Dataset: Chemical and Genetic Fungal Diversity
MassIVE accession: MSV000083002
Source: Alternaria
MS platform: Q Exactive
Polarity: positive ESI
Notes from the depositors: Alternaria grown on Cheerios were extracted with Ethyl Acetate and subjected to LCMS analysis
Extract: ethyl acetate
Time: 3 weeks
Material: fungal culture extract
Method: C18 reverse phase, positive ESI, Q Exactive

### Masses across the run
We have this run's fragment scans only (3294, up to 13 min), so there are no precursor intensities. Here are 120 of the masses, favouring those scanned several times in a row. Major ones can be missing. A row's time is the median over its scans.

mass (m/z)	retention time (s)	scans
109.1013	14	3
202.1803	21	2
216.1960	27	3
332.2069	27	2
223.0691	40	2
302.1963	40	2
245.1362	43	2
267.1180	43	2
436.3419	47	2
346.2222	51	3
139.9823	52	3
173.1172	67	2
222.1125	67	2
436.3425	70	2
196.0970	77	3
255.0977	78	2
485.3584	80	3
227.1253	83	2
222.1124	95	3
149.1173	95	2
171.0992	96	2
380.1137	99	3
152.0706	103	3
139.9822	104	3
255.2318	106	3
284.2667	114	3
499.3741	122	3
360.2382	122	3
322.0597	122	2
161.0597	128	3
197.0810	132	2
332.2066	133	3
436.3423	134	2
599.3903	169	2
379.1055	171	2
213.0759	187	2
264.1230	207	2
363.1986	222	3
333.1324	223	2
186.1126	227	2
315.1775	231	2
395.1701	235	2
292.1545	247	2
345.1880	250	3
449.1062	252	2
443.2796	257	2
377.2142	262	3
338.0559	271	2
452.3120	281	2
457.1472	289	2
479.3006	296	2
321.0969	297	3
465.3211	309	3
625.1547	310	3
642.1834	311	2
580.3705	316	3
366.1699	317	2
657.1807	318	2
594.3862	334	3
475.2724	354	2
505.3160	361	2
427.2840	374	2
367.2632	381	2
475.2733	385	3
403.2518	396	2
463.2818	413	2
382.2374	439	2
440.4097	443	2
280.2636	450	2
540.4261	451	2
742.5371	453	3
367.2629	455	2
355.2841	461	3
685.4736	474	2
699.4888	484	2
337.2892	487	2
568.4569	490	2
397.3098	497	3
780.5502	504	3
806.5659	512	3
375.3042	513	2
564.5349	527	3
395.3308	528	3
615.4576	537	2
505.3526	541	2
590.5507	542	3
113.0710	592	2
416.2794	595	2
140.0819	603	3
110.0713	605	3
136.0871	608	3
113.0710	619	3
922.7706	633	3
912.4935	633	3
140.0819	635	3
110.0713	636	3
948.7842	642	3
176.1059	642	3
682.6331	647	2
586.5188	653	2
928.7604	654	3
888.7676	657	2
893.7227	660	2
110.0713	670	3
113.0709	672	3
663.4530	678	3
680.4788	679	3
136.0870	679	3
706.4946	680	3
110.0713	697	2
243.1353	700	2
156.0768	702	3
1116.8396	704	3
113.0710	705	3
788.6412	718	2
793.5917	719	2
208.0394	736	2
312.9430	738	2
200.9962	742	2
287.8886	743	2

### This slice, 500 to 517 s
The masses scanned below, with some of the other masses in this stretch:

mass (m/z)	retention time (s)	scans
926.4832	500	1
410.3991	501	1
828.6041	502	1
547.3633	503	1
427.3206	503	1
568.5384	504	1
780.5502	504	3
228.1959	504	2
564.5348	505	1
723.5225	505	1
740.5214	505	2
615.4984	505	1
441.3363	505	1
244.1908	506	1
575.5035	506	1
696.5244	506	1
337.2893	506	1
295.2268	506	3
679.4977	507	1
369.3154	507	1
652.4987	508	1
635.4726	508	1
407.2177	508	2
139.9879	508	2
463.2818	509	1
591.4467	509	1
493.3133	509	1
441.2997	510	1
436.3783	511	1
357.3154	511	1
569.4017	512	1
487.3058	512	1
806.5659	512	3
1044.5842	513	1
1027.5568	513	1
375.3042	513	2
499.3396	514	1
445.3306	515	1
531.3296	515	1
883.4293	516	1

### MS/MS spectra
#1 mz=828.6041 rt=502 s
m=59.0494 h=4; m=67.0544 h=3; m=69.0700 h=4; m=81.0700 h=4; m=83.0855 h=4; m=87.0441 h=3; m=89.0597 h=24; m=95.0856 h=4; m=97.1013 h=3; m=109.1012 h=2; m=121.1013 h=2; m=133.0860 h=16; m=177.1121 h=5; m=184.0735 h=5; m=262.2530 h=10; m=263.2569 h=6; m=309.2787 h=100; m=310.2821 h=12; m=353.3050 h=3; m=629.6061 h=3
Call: Tentatively CCCCCCCCC=CCCCCCCCC(=O)OCCOCCOCCOCCOCCOCCOCCOCCOCCOCCOCCOCCO or a related isomer (C42H82O14, [M+NH4]+).
Annotated peaks:
  m/z 81.0700 C6H9+
  m/z 89.0597 C4H9O2+
  m/z 95.0856 C7H11+
  m/z 133.0860 C6H13O3+
  m/z 177.1121 C8H17O4+
  m/z 262.2530 C18H32N+
  m/z 309.2787 C20H37O2+

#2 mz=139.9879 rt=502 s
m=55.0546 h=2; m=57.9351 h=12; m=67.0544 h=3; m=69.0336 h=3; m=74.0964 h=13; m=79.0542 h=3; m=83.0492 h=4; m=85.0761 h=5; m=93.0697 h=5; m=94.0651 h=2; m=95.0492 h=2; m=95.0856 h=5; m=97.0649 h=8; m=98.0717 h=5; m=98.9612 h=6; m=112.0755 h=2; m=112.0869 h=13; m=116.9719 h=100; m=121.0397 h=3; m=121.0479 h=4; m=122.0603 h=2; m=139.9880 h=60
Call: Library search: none. No confident formula.

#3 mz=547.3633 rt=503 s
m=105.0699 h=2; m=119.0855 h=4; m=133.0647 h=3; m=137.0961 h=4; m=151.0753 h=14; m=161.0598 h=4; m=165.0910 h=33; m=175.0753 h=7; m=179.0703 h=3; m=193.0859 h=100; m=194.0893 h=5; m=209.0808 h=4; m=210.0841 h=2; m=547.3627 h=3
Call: Best ion formula, uncertain: C32H51O7+.
Annotated peaks:
  m/z 151.0753 C9H11O2+
  m/z 165.0910 C10H13O2+
  m/z 175.0753 C11H11O2+
  m/z 193.0859 C11H13O3+
  m/z 209.0808 C11H13O4+
  m/z 547.3627 C32H51O7+ precursor

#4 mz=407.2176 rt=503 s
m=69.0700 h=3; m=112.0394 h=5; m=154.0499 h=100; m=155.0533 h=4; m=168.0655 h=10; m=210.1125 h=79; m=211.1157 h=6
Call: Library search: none. Tentative formulas, best first: C21H31N2O6+ 0.71. Assuming C21H31N2O6+: assigned ions: 210.1125 C11H16NO3+, 168.0655 C8H10NO3+, 154.0499 C7H8NO3+, 112.0394 C5H6NO2+.

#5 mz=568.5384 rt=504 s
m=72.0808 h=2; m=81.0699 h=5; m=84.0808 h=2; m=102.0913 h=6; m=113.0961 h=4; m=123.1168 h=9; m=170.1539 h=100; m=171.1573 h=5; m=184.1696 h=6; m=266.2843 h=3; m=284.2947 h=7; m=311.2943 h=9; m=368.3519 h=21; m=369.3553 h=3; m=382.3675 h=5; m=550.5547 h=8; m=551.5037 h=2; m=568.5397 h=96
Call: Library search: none. No confident formula. Small ions: 170.1539 C10H20NO+, 123.1168 C9H15+, 102.0913 C5H12NO+.

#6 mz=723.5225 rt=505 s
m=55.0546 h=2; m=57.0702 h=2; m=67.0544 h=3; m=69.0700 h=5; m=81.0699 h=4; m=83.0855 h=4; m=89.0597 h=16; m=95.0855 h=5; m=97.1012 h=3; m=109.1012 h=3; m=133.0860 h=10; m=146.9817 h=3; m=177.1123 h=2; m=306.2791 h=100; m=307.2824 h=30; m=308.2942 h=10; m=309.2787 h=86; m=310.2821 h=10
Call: Best ion formula, uncertain: C38H75O12+. This scan alone may not settle the call. Much of the strong signal is not assigned to this ion.

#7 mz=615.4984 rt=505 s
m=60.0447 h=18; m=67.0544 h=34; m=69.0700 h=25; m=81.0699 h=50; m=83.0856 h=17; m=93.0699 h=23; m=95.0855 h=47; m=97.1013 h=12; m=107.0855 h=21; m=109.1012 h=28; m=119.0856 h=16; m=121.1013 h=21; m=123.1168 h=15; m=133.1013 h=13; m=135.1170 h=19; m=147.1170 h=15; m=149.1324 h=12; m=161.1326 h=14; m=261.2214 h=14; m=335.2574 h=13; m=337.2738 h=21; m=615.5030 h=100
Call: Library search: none. No confident formula. Small ions: 161.1326 C12H17+, 149.1324 C11H17+, 147.1170 C11H15+, 135.1170 C10H15+, 133.1013 C10H13+, 123.1168 C9H15+, 121.1013 C9H13+, 119.0856 C9H11+, 109.1012 C8H13+, 107.0855 C8H11+, 97.1013 C7H13+, 95.0855 C7H11+, 93.0699 C7H9+, 83.0856 C6H11+, 81.0699 C6H9+, 69.0700 C5H9+, 67.0544 C5H7+, 60.0447 C2H6NO+.

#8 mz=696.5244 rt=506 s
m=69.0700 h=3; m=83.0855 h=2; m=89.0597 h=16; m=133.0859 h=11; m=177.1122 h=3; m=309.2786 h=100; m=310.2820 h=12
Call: Tentatively CCCCCCCCC=CCCCCCCCC(=O)OCCOCCOCCOCCOCCOCCOCCOCCOCCO or a related isomer (C36H70O11, [M+NH4]+). Class: Fatty Acyls.
Annotated peaks:
  m/z 89.0597 C4H9O2+
  m/z 133.0859 C6H13O3+
  m/z 309.2786 C20H37O2+

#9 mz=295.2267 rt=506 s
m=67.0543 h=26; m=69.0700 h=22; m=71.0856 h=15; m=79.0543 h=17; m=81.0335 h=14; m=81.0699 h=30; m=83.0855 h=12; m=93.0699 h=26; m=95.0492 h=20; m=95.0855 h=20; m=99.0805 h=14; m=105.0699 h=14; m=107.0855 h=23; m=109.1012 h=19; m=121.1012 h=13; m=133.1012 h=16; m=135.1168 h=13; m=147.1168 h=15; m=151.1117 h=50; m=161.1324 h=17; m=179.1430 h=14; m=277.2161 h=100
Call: Tentatively the lipid FA 18:3;O (C18H30O3, [M+H]+).
Annotated peaks:
  m/z 67.0543 C5H7+
  m/z 69.0700 C5H9+
  m/z 71.0856 C5H11+
  m/z 79.0543 C6H7+
  m/z 81.0335 C5H5O+
  m/z 81.0699 C6H9+
  m/z 83.0855 C6H11+
  m/z 93.0699 C7H9+
  m/z 95.0492 C6H7O+
  m/z 95.0855 C7H11+
  m/z 99.0805 C6H11O+
  m/z 105.0699 C8H9+
  m/z 107.0855 C8H11+
  m/z 109.1012 C8H13+
  m/z 121.1012 C9H13+
  m/z 133.1012 C10H13+
  m/z 135.1168 C10H15+
  m/z 147.1168 C11H15+
  m/z 151.1117 C10H15O+
  m/z 161.1324 C12H17+
  m/z 179.1430 C12H19O+
  m/z 277.2161 C18H29O2+

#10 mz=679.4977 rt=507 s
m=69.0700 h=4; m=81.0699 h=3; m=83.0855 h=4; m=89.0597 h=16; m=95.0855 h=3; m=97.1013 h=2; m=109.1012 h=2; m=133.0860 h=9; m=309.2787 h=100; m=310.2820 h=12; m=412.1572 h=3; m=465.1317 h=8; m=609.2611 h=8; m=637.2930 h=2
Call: Appears at about the same time as scan 8, and the two masses fit one molecule, C36H70O11, as [M+NH4]+ there and [M+H]+ here. Tentatively CCCCCCCCC=CCCCCCCCC(=O)OCCOCCOCCOCCOCCOCCOCCOCCOCCO or a related isomer (C36H70O11, [M+H]+). Class: Fatty Acyls.
Annotated peaks:
  m/z 69.0700 C5H9+
  m/z 89.0597 C4H9O2+
  m/z 133.0860 C6H13O3+
  m/z 309.2787 C20H37O2+

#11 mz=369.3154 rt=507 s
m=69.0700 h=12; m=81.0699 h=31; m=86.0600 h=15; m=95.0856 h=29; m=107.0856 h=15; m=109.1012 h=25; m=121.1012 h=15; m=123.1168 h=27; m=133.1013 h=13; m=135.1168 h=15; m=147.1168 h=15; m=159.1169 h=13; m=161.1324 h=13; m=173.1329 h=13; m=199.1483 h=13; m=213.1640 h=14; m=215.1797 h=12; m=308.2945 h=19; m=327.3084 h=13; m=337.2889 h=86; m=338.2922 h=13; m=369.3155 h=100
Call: The ion is C26H41O+.
Annotated peaks:
  m/z 69.0700 C5H9+
  m/z 81.0699 C6H9+
  m/z 95.0856 C7H11+
  m/z 107.0856 C8H11+
  m/z 109.1012 C8H13+
  m/z 121.1012 C9H13+
  m/z 123.1168 C9H15+
  m/z 133.1013 C10H13+
  m/z 135.1168 C10H15+
  m/z 147.1168 C11H15+
  m/z 159.1169 C12H15+
  m/z 161.1324 C12H17+
  m/z 173.1329 C13H17+
  m/z 199.1483 C15H19+
  m/z 213.1640 C16H21+
  m/z 215.1797 C16H23+
  m/z 337.2889 C25H37+
  m/z 369.3155 C26H41O+ precursor

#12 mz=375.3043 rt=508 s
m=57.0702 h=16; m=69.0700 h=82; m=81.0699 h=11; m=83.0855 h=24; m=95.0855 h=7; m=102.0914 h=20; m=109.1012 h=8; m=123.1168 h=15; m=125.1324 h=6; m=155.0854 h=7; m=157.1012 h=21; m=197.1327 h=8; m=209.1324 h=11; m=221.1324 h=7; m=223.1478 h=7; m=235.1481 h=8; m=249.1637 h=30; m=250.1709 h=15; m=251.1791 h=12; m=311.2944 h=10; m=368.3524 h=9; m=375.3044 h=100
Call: The ion is C28H39+.
Annotated peaks:
  m/z 57.0702 C4H9+
  m/z 69.0700 C5H9+
  m/z 81.0699 C6H9+
  m/z 83.0855 C6H11+
  m/z 95.0855 C7H11+
  m/z 109.1012 C8H13+
  m/z 123.1168 C9H15+
  m/z 125.1324 C9H17+
  m/z 155.0854 C12H11+
  m/z 157.1012 C12H13+
  m/z 197.1327 C15H17+
  m/z 209.1324 C16H17+
  m/z 221.1324 C17H17+
  m/z 223.1478 C17H19+
  m/z 235.1481 C18H19+
  m/z 249.1637 C19H21+
  m/z 250.1709 C19H22+•
  m/z 251.1791 C19H23+
  m/z 375.3044 C28H39+ precursor

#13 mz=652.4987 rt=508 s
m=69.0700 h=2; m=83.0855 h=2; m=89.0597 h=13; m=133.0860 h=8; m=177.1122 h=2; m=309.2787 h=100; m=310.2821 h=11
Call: Tentatively CCCCCCCCC=CCCCCCCCC(=O)OCCOCCOCCOCCOCCOCCOCCOCCO or a related isomer (C34H66O10, [M+NH4]+). Class: Fatty Acyls.
Annotated peaks:
  m/z 309.2787 C20H37O2+

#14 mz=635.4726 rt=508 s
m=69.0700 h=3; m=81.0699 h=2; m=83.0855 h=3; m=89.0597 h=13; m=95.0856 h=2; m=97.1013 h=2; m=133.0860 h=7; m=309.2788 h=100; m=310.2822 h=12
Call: Appears at about the same time as scan 13, and together they fit one molecule, C34H66O10, as [M+NH4]+ there and [M+H]+ here. Tentatively CCCCCCCCC=CCCCCCCCC(=O)OCCOCCOCCOCCOCCOCCOCCOCCO or a related isomer (C34H66O10, [M+H]+). Class: Fatty Acyls.
Annotated peaks:
  m/z 309.2788 C20H37O2+

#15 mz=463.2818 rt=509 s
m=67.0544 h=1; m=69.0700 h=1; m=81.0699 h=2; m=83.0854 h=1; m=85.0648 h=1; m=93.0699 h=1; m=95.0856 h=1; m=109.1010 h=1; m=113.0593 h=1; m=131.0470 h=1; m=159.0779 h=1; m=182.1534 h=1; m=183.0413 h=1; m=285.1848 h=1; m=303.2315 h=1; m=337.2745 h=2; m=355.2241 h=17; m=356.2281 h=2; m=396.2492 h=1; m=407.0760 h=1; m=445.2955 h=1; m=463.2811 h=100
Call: [M+Na]+ of C28H40O4; best candidate, uncertain: Jiangxienone, CC(C)C(C)C=CC(C)C1CCC2C(=CC(=O)OC3(C)CCC=CC3=O)C(=O)CCC21C. Class: Prenol lipids.
Structure candidates for C28H40O4 [M+Na]+, most likely first:
  0.66 Jiangxienone, CC(C)C(C)C=CC(C)C1CCC2C(=CC(=O)OC3(C)CCC=CC3=O)C(=O)CCC21C
  0.34 none of these
Annotated peaks:
  m/z 69.0700 C5H9+
  m/z 81.0699 C6H9+
  m/z 95.0856 C7H11+
  m/z 109.1010 C8H13+
  m/z 131.0470 C7H8NaO+
  m/z 183.0413 C10H8NaO2+
  m/z 285.1848 C19H25O2+
  m/z 303.2315 C20H31O2+
  m/z 337.2745 C21H37O3+
  m/z 355.2241 C21H32NaO3+
  m/z 463.2811 C28H40NaO4+ precursor

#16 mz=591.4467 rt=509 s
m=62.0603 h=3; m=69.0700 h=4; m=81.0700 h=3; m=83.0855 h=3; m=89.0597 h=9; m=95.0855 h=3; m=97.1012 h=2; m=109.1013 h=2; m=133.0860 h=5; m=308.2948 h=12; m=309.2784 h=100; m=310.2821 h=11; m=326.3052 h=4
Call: Likely formula C32H62O9 ([M+H]+, ion C32H63O9+).
Structure candidates for C32H62O9 [M+H]+, most likely first:
  0.20 CCCCCCCCC=CCCCCCCCC(=O)OCCOCCOCCOCCOCCOCCOCCO (in silico)
  0.80 none of these
Annotated peaks:
  m/z 309.2784 C20H37O2+

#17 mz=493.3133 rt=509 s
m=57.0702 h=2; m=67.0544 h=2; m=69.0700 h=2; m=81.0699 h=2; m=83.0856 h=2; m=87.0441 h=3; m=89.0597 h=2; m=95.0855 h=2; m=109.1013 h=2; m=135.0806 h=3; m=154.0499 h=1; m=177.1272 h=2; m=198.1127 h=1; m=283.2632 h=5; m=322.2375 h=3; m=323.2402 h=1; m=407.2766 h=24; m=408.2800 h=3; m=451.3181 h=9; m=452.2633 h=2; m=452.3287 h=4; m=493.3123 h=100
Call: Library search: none. No confident formula. Small ions: 154.0499 C7H8NO3+, 135.0806 C9H11O+, 109.1013 C8H13+, 95.0855 C7H11+, 89.0597 C4H9O2+, 87.0441 C4H7O2+, 83.0856 C6H11+, 81.0699 C6H9+, 69.0700 C5H9+, 67.0544 C5H7+, 57.0702 C4H9+.

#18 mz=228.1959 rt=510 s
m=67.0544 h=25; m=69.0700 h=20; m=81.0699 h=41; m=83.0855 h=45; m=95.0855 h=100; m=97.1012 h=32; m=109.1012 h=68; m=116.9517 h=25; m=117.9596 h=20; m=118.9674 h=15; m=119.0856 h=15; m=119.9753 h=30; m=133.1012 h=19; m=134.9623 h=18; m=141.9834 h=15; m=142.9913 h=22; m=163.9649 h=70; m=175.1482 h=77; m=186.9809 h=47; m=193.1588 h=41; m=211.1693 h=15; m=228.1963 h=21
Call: The ion is C13H26NO2+.
Annotated peaks:
  m/z 67.0544 C5H7+
  m/z 69.0700 C5H9+
  m/z 81.0699 C6H9+
  m/z 83.0855 C6H11+
  m/z 95.0855 C7H11+
  m/z 97.1012 C7H13+
  m/z 109.1012 C8H13+
  m/z 119.0856 C9H11+
  m/z 133.1012 C10H13+
  m/z 175.1482 C13H19+
  m/z 193.1588 C13H21O+
  m/z 211.1693 C13H23O2+
  m/z 228.1963 C13H26NO2+ precursor

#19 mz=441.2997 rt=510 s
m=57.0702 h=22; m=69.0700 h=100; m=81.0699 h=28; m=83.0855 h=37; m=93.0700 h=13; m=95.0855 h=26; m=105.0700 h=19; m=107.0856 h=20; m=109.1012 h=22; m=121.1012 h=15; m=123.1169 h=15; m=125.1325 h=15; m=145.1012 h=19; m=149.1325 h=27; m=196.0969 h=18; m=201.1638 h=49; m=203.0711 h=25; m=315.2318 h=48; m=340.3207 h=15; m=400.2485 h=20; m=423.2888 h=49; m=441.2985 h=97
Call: Appears at about the same time as scan 15, and the two masses fit one molecule, C28H40O4, as [M+Na]+ there and [M+H]+ here. The ion is then C28H41O4+.
Annotated peaks:
  m/z 57.0702 C4H9+
  m/z 69.0700 C5H9+
  m/z 81.0699 C6H9+
  m/z 83.0855 C6H11+
  m/z 93.0700 C7H9+
  m/z 95.0855 C7H11+
  m/z 105.0700 C8H9+
  m/z 107.0856 C8H11+
  m/z 109.1012 C8H13+
  m/z 121.1012 C9H13+
  m/z 123.1169 C9H15+
  m/z 125.1325 C9H17+
  m/z 145.1012 C11H13+
  m/z 149.1325 C11H17+
  m/z 201.1638 C15H21+
  m/z 203.0711 C12H11O3+
  m/z 315.2318 C21H31O2+
  m/z 423.2888 C28H39O3+
  m/z 441.2985 C28H41O4+ precursor

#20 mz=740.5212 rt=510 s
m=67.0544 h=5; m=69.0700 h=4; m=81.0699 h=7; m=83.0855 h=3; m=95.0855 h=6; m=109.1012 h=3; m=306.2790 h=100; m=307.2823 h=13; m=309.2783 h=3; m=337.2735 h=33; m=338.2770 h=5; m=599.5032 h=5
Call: Likely formula C41H74NO8P ([M+H]+, ion C41H75NO8P+). Class: Glycerophospholipids.
Annotated peaks:
  m/z 67.0544 C5H7+
  m/z 69.0700 C5H9+
  m/z 81.0699 C6H9+
  m/z 95.0855 C7H11+
  m/z 306.2790 C20H36NO+
  m/z 337.2735 C21H37O3+
  m/z 599.5032 C39H67O4+

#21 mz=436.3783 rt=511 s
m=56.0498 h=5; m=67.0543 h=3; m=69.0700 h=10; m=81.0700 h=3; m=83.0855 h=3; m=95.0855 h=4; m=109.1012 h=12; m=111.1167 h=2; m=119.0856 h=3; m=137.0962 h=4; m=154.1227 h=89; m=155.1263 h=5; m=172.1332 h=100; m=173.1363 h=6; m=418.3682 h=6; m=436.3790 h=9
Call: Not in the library, but it fragments like FA 18:1 amide of gamma-aminobutyric acid offset by +68.0626 = +C5H8. 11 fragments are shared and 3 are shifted. Ion C27H50NO3+, neutral C27H49NO3. The formula is firmer than the structure.
Annotated peaks:
  m/z 67.0543 C5H7+
  m/z 69.0700 C5H9+
  m/z 81.0700 C6H9+
  m/z 83.0855 C6H11+
  m/z 95.0855 C7H11+
  m/z 109.1012 C8H13+
  m/z 137.0962 C9H13O+
  m/z 154.1227 C9H16NO+
  m/z 172.1332 C9H18NO2+
  m/z 436.3790 C27H50NO3+ precursor

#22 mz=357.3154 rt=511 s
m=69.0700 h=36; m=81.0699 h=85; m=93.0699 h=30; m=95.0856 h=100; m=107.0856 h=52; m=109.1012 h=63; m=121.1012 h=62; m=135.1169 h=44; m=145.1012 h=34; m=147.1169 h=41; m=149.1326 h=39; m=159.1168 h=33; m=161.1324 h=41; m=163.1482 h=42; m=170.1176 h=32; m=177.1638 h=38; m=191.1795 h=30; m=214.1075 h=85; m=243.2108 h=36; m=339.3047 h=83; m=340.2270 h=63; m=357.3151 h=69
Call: Likely formula C25H40O ([M+H]+, ion C25H41O+).
Annotated peaks:
  m/z 69.0700 C5H9+
  m/z 81.0699 C6H9+
  m/z 93.0699 C7H9+
  m/z 95.0856 C7H11+
  m/z 107.0856 C8H11+
  m/z 109.1012 C8H13+
  m/z 121.1012 C9H13+
  m/z 135.1169 C10H15+
  m/z 145.1012 C11H13+
  m/z 147.1169 C11H15+
  m/z 149.1326 C11H17+
  m/z 159.1168 C12H15+
  m/z 161.1324 C12H17+
  m/z 163.1482 C12H19+
  m/z 177.1638 C13H21+
  m/z 191.1795 C14H23+
  m/z 243.2108 C18H27+
  m/z 339.3047 C25H39+
  m/z 357.3151 C25H41O+ precursor

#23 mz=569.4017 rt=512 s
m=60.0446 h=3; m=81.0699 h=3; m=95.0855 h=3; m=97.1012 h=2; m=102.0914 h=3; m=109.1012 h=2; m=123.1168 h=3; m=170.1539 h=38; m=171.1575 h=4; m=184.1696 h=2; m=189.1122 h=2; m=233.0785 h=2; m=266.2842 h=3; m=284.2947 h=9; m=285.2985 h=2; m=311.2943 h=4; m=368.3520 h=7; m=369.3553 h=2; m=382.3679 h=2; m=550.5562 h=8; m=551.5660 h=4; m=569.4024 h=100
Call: Best ion formula, uncertain: C30H58NaO8+. This ion alone may not settle the call.

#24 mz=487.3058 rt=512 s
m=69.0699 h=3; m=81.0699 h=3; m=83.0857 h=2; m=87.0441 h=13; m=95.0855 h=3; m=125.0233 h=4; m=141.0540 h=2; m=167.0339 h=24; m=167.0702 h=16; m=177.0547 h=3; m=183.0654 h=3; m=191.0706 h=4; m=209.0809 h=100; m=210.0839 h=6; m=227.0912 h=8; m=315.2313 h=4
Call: Best ion formula, uncertain: C29H43O6+.
Annotated peaks:
  m/z 87.0441 C4H7O2+
  m/z 167.0339 C8H7O4+
  m/z 167.0702 C9H11O3+
  m/z 191.0706 C11H11O3+
  m/z 209.0809 C11H13O4+
  m/z 227.0912 C11H15O5+
  m/z 315.2313 C21H31O2+

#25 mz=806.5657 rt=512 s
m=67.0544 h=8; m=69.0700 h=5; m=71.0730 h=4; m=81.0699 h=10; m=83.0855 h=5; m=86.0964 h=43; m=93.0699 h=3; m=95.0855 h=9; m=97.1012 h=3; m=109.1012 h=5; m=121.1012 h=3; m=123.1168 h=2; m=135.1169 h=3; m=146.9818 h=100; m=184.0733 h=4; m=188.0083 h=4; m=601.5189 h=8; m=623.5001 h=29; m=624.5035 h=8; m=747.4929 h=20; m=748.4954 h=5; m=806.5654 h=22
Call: Likely formula C44H82NO8P ([M+Na]+, ion C44H82NNaO8P+). Class: Glycerophospholipids.
Annotated peaks:
  m/z 67.0544 C5H7+
  m/z 69.0700 C5H9+
  m/z 81.0699 C6H9+
  m/z 83.0855 C6H11+
  m/z 86.0964 C5H12N+
  m/z 95.0855 C7H11+
  m/z 109.1012 C8H13+
  m/z 146.9818 C2H5NaO4P+
  m/z 601.5189 C39H69O4+
  m/z 747.4929 C41H73NaO8P+
  m/z 806.5654 C44H82NNaO8P+ precursor

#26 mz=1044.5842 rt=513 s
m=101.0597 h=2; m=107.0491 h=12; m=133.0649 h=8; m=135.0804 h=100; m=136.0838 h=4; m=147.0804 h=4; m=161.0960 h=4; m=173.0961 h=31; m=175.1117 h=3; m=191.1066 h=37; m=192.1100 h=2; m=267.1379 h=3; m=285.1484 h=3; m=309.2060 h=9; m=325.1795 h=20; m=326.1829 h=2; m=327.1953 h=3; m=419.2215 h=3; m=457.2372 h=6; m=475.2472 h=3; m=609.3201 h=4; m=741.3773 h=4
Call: Likely formula C63H78O12 ([M+NH4]+, ion C63H82NO12+).
Annotated peaks:
  m/z 107.0491 C7H7O+
  m/z 133.0649 C9H9O+
  m/z 135.0804 C9H11O+
  m/z 173.0961 C12H13O+
  m/z 191.1066 C12H15O2+
  m/z 309.2060 C18H29O4+
  m/z 325.1795 C21H25O3+
  m/z 457.2372 C30H33O4+

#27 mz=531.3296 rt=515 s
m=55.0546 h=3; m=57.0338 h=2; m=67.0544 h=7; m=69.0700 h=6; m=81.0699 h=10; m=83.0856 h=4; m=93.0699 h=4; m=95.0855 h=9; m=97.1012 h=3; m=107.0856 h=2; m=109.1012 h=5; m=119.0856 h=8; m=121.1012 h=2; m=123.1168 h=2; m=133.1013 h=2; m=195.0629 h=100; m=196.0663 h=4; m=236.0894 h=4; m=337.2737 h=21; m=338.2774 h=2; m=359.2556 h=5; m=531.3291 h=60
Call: Likely formula C29H48O7 ([M+Na]+, ion C29H48NaO7+). This scan alone may not settle the call.
Annotated peaks:
  m/z 67.0544 C5H7+
  m/z 69.0700 C5H9+
  m/z 81.0699 C6H9+
  m/z 83.0856 C6H11+
  m/z 95.0855 C7H11+
  m/z 109.1012 C8H13+
  m/z 119.0856 C9H11+
  m/z 195.0629 C8H12NaO4+
  m/z 337.2737 C21H37O3+
  m/z 359.2556 C21H36NaO3+
  m/z 531.3291 C29H48NaO7+ precursor

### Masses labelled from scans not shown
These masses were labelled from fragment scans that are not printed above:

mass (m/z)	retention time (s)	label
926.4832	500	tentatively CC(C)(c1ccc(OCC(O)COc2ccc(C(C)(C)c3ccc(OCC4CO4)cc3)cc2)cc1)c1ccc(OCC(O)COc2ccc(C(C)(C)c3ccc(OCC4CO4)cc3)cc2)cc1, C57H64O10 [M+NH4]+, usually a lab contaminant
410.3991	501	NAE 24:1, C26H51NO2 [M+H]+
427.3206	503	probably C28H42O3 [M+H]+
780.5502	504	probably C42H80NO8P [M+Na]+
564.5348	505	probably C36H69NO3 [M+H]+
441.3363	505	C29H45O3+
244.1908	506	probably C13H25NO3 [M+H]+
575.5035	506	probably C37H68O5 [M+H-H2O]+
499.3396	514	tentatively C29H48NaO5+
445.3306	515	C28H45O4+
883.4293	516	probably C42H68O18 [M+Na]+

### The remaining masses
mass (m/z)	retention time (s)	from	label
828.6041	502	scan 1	tentatively CCCCCCCCC=CCCCCCCCC(=O)OCCOCCOCCOCCOCCOCCOCCOCCOCCOCCOCCOCCO or an isomer, C42H82O14 [M+NH4]+, usually a lab contaminant
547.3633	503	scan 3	tentatively C32H51O7+
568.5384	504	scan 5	not assigned
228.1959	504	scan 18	C13H26NO2+
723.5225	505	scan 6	tentatively C38H75O12+ (the spectrum may be mixed)
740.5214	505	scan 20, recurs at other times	probably C41H74NO8P [M+H]+ (perhaps background, or a peak's tail)
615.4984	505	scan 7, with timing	probably [M+Na]+ of the molecule that gives 575.5035 (C37H68O5)
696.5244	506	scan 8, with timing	probably [M+NH4]+ of the molecule that gives 679.4977 (C36H70O11), usually a lab contaminant
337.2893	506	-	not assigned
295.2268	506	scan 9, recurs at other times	tentatively FA 18:3;O, C18H30O3 [M+H]+ (perhaps background, or a peak's tail)
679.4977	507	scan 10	tentatively CCCCCCCCC=CCCCCCCCC(=O)OCCOCCOCCOCCOCCOCCOCCOCCOCCO or an isomer, C36H70O11 [M+H]+, usually a lab contaminant
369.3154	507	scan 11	C26H41O+
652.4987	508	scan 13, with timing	probably [M+NH4]+ of the molecule that gives 635.4726 (C34H66O10), usually a lab contaminant
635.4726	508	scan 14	tentatively CCCCCCCCC=CCCCCCCCC(=O)OCCOCCOCCOCCOCCOCCOCCOCCO or an isomer, C34H66O10 [M+H]+, usually a lab contaminant
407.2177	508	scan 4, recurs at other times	not assigned (perhaps background, or a peak's tail)
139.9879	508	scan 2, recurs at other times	not assigned (perhaps background, or a peak's tail)
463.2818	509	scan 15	tentatively Jiangxienone, C28H40O4 [M+Na]+
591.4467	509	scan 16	probably C32H62O9 [M+H]+
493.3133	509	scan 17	not assigned
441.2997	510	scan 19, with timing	probably [M+H]+ of the molecule that gives 463.2818 (tentatively Jiangxienone)
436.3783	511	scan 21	C27H50NO3+
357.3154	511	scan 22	probably C25H40O [M+H]+
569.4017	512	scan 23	tentatively C30H58NaO8+
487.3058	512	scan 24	tentatively C29H43O6+
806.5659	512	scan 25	probably C44H82NO8P [M+Na]+
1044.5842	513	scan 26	probably C63H78O12 [M+NH4]+
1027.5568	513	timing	probably [M+H]+ of the molecule that gives 1044.5842 (C63H78O12)
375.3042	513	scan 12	C28H39+
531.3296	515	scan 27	probably C29H48O7 [M+Na]+

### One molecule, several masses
- At 506 s, 2 masses probably come from one molecule, C37H68O5: 575.5035 [M+H-H2O]+ and 615.4984 [M+Na]+.
- At 507 s, 2 masses probably come from one molecule, tentatively CCCCCCCCC=CCCCCCCCC(=O)OCCOCCOCCOCCOCCOCCOCCOCCOCCO or an isomer (C36H70O11), usually a lab contaminant: 679.4977 [M+H]+ and 696.5244 [M+NH4]+.
- At 508 s, 2 masses probably come from one molecule, tentatively CCCCCCCCC=CCCCCCCCC(=O)OCCOCCOCCOCCOCCOCCOCCOCCO or an isomer (C34H66O10), usually a lab contaminant: 635.4726 [M+H]+ and 652.4987 [M+NH4]+.
- At 509 s, 2 masses probably come from one molecule, tentatively Jiangxienone (C28H40O4): 463.2818 [M+Na]+ and 441.2997 [M+H]+.
- At 513 s, 2 masses probably come from one molecule, C63H78O12: 1044.5842 [M+NH4]+ and 1027.5568 [M+H]+.